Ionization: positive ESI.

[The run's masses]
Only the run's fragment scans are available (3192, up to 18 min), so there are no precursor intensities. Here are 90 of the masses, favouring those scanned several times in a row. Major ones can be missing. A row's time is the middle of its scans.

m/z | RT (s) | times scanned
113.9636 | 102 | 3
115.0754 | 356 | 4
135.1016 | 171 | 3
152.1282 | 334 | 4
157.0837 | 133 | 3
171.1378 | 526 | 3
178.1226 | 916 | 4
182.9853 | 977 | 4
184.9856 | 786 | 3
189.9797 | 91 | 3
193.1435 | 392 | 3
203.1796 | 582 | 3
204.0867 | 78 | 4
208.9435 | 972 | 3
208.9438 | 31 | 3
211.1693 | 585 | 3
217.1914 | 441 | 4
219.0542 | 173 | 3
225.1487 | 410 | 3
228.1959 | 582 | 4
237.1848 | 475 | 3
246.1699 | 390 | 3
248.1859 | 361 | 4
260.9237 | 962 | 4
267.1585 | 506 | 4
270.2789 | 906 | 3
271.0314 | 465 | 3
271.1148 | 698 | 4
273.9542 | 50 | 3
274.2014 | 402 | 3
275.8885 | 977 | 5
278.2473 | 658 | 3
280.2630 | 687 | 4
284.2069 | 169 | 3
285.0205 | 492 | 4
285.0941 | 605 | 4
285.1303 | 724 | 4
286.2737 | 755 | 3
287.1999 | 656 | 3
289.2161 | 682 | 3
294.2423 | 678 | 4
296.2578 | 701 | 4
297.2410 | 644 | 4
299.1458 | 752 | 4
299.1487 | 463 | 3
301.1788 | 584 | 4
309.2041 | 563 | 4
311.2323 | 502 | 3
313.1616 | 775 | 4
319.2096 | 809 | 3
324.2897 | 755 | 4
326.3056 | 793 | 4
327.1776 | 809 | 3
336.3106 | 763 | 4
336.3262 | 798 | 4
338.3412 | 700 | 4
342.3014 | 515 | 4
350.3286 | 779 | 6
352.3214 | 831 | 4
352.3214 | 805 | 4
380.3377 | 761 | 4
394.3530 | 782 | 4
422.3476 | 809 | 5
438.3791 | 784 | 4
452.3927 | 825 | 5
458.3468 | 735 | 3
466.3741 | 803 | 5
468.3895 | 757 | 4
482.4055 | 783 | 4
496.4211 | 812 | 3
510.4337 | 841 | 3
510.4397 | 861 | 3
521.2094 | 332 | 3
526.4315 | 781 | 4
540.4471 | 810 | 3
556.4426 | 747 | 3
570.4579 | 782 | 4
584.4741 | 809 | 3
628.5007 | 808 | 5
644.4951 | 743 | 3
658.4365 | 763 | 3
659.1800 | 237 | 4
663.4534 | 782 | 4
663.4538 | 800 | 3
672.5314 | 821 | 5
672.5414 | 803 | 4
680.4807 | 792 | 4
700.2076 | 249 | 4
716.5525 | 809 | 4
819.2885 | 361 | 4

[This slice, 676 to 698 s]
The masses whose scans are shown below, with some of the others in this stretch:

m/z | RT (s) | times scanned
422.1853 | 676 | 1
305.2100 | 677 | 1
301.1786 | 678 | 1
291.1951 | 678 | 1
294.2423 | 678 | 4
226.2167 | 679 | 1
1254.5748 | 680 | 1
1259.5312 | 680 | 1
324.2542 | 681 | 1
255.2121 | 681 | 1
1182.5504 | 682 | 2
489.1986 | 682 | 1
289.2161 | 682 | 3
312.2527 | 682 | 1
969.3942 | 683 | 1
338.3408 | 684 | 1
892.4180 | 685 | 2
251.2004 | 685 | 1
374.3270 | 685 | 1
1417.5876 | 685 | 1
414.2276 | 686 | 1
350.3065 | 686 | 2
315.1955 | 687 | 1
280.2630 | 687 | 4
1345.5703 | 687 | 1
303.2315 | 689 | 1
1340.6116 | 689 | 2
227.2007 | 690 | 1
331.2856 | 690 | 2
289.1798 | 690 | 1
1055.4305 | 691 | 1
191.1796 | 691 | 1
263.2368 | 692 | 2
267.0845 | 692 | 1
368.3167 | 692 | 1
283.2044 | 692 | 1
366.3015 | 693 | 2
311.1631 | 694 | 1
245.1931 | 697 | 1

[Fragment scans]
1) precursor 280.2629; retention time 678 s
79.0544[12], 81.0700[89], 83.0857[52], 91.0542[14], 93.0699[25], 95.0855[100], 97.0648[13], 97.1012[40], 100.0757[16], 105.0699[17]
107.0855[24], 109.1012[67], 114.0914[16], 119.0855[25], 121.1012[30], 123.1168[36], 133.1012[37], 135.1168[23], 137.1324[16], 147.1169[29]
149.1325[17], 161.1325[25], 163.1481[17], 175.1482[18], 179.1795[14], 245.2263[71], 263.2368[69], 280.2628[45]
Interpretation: Assigned ions: 263.2368 C18H31O+, 245.2263 C18H29+, 95.0855 C7H11+, 81.0700 C6H9+. Composition C18H34NO+; not identified further. Likely class: Fatty Acyls.

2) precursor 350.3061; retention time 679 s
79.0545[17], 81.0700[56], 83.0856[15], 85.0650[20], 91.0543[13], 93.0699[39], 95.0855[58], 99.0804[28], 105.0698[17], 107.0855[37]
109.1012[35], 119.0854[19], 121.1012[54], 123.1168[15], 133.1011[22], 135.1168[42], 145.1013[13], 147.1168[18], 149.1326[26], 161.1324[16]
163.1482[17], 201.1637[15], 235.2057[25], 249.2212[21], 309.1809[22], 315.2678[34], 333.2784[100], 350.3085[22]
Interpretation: Peaks explained: 333.2784 C22H37O2+, 95.0855 C7H11+. Composition C22H40NO2+; not identified further.

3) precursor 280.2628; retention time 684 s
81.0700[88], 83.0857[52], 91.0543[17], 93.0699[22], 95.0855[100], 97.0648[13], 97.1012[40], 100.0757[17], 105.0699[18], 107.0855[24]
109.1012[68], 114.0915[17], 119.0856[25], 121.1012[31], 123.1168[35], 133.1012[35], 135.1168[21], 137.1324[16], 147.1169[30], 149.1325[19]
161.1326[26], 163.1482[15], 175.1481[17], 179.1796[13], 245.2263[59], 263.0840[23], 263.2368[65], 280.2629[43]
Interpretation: Assigned product ions: 95.0855 C7H11+, 81.0700 C6H9+. Composition C18H34NO+; not identified further. Likely class: Fatty Acyls.

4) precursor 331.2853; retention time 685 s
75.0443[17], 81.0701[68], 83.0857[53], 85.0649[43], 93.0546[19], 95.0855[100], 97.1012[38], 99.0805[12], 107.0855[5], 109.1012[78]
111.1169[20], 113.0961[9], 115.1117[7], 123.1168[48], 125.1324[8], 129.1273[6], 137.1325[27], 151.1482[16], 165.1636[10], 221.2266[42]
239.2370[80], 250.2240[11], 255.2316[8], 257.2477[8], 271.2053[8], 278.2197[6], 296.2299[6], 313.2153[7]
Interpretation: Fragment formulas: 239.2370 C16H31O+, 109.1012 C8H13+, 95.0855 C7H11+, 81.0701 C6H9+. Likely formula C19H38O4 ([M+H]+, ion C19H39O4+).

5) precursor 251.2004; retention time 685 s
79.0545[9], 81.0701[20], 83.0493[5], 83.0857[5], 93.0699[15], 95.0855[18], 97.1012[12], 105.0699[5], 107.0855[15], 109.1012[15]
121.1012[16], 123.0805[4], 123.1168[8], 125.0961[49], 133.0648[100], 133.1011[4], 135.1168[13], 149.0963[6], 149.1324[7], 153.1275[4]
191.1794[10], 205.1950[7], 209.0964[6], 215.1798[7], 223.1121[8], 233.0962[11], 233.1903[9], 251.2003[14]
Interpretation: Fragment formulas: 133.0648 C9H9O+, 125.0961 C8H13O+, 95.0855 C7H11+, 81.0701 C6H9+. Composition C16H27O2+; not identified further.

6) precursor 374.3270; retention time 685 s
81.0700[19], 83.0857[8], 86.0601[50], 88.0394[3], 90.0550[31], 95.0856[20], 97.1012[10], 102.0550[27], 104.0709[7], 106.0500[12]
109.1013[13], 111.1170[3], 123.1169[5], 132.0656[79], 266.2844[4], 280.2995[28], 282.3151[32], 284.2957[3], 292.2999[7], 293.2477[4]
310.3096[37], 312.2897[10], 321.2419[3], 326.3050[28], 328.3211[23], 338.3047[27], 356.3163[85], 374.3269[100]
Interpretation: Fragment formulas: 356.3163 C21H42NO3+, 132.0656 C5H10NO3+, 86.0601 C4H8NO+. Likely formula C21H43NO4 ([M+H]+, ion C21H44NO4+). Likely class: Carboxylic acids and derivatives.
Structure candidates for C21H43NO4 [M+H]+, most likely first:
CCCCCCCCCCCCCCCC(O)C(CO)NC(C)C(=O)O (in silico) (20%)
not listed (80%)

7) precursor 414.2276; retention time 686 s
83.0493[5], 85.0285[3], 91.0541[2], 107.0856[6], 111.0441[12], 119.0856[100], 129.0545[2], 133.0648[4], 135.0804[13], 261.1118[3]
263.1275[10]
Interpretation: Fragments: 135.0804 C9H11O+, 119.0856 C9H11+. Composition C24H32NO5+; not identified further.

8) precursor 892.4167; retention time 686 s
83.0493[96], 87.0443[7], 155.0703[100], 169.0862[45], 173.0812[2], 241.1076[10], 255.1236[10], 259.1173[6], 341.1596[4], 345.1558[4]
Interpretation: Low-mass fragments fit 87.0443 C4H7O2+, 83.0493 C5H7O+. No formula scored well. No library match.

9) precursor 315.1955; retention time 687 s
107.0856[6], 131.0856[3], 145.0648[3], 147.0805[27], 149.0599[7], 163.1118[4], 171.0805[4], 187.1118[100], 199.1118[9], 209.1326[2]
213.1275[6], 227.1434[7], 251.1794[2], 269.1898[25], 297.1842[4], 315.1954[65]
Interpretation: Fragment formulas: 269.1898 C19H25O+, 227.1434 C16H19O+, 213.1275 C15H17O+, 199.1118 C14H15O+, 187.1118 C13H15O+, 147.0805 C10H11O+. [M+H]+, C20H26O3, CC(C)c1ccc2c(c1)C(=O)CC1C(C)(C(=O)O)CCCC21C, 1,4a-dimethyl-9-oxo-7-propan-2-yl-3,4,10,10a-tetrahydro-2H-phenanthrene-1-carboxylic acid [level 2]. Compound class: Prenol lipids.

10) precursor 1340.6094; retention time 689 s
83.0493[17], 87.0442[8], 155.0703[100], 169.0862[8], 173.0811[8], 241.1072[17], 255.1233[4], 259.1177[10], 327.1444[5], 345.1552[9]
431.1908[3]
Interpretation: Low-mass fragments fit 87.0442 C4H7O2+, 83.0493 C5H7O+. No formula scored well. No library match.

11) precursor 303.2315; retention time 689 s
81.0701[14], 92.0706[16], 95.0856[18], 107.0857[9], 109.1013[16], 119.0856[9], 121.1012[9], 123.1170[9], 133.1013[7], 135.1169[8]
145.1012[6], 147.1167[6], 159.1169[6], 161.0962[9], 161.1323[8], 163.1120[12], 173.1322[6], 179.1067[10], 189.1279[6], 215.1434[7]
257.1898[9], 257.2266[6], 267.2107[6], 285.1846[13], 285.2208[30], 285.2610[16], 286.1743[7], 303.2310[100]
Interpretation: Assigned ions: 285.2208 C20H29O+, 95.0856 C7H11+. Composition C20H31O2+; not identified further.

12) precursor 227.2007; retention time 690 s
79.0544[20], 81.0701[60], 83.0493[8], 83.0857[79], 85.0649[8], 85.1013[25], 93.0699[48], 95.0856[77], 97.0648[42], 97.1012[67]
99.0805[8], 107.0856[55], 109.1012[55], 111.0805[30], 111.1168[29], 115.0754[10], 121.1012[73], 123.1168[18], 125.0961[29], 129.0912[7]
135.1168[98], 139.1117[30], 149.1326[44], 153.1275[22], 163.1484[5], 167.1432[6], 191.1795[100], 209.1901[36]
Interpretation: Peaks explained: 191.1795 C14H23+, 121.1012 C9H13+, 95.0856 C7H11+, 83.0857 C6H11+. Likely formula C14H26O2 ([M+H]+, ion C14H27O2+).
Structure candidates, most likely first:
delta-Tetradecalactone, CCCCCCCCCC1CCCC(=O)O1 as [M+H]+ (25%)
gamma-Tetradecalactone, CCCCCCCCCCC1CCC(=O)O1 as [M+H]+ (7%)
hydroxytetradecanoate, CCCCCCCCCCCC(O)CC(=O)O as [M+H-H2O]+ (6%)
not listed (62%)

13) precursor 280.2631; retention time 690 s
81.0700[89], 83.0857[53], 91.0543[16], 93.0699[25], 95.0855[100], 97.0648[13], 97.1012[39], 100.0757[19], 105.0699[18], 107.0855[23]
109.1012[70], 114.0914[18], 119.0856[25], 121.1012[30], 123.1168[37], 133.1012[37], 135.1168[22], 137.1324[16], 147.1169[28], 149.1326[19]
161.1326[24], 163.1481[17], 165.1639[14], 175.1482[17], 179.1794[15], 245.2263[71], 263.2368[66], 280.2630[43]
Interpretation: Assigned ions: 95.0855 C7H11+, 81.0700 C6H9+. Composition C18H34NO+; not identified further. Likely class: Fatty Acyls.

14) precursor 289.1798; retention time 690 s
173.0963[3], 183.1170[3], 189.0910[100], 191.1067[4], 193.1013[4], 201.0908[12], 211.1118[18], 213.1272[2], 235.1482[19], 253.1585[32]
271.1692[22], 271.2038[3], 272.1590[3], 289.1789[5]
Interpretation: Peaks explained: 253.1585 C18H21O+, 189.0910 C12H13O2+. Composition C18H25O3+; not identified further.

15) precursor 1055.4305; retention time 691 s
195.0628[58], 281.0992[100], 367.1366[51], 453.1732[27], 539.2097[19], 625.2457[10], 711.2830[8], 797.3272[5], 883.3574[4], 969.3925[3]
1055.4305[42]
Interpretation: Peaks explained: 367.1366 C16H24NaO8+, 281.0992 C12H18NaO6+, 195.0628 C8H12NaO4+. Likely formula C48H72O24 ([M+Na]+, ion C48H72NaO24+). Likely class: Carboxylic acids and derivatives.
Structure candidates for C48H72O24 [M+Na]+, most likely first:
CC1CC(=O)OC(C)CC(=O)OC(C)CC(=O)OC(C)CC(=O)OC(C)CC(=O)OC(C)CC(=O)OC(C)CC(=O)OC(C)CC(=O)OC(C)CC(=O)OC(C)CC(=O)OC(C)CC(=O)OC(C)CC(=O)O1 (in silico) (19%)
not listed (81%)

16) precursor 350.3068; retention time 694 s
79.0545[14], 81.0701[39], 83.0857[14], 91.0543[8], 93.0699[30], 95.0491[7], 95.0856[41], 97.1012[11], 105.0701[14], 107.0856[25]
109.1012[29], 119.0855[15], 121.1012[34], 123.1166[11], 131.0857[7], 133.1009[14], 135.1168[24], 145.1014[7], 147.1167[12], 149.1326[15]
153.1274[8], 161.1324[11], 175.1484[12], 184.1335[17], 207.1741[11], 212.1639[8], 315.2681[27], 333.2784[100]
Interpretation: Assigned product ions: 333.2784 C22H37O2+, 95.0856 C7H11+. Composition C22H40NO2+; not identified further.

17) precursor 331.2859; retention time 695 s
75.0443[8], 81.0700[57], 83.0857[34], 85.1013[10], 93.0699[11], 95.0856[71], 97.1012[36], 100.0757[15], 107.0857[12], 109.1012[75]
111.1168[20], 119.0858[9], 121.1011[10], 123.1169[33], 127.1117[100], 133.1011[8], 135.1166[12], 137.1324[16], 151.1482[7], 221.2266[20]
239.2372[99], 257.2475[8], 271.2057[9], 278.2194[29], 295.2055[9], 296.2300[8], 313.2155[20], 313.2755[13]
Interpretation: Peaks explained: 239.2372 C16H31O+, 127.1117 C8H15O+. Likely formula C19H38O4 ([M+H]+, ion C19H39O4+).

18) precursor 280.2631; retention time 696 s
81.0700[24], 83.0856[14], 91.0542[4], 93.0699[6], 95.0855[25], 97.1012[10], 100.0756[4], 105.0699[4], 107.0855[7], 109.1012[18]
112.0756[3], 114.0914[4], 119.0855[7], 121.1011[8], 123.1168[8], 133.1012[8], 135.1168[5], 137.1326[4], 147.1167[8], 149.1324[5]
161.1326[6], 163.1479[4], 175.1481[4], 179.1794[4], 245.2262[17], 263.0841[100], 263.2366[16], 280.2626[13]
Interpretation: Losses from the precursor: NH3 to 263.2366, H2O + NH3 to 245.2262. Peaks explained: 109.1012 C8H13+, 95.0855 C7H11+, 81.0700 C6H9+. Best ion formula, uncertain: C18H34NO+.

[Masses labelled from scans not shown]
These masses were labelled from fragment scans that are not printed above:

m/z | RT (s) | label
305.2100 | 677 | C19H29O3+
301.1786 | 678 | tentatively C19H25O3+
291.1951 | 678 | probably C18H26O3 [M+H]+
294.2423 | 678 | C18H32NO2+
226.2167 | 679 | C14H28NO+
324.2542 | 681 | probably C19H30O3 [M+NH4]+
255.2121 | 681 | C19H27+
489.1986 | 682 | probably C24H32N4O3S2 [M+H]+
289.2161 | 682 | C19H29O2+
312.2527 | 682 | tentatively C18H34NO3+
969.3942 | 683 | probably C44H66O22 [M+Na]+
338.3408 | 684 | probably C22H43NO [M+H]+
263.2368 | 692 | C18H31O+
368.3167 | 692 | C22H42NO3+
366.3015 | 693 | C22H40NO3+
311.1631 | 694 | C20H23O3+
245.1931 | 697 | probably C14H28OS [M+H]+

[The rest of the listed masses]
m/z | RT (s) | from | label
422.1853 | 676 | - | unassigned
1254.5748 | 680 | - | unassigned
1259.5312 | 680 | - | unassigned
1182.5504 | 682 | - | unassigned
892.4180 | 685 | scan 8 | unassigned
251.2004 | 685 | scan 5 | C16H27O2+
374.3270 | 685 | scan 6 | probably C21H43NO4 [M+H]+
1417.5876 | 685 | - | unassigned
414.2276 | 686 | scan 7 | C24H32NO5+
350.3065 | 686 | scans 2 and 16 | C22H40NO2+
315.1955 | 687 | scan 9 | putatively 1,4a-dimethyl-9-oxo-7-propan-2-yl-3,4,10,10a-tetrahydro-2H-phenanthrene-1-carboxylic acid, C20H26O3 [M+H]+
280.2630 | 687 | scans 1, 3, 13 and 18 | C18H34NO+
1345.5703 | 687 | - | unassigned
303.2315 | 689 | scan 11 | C20H31O2+
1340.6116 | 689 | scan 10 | unassigned
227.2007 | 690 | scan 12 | probably C14H26O2 [M+H]+
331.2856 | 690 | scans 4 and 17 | probably C19H38O4 [M+H]+
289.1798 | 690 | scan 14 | C18H25O3+
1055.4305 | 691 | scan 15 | probably C48H72O24 [M+Na]+
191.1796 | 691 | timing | probably [M+H-2H2O]+ of the molecule that gives 227.2007 (C14H26O2)
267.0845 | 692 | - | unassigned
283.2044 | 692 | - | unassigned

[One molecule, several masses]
- At 690 s, 2 masses probably come from one molecule, C14H26O2: 227.2007 [M+H]+ and 191.1796 [M+H-2H2O]+.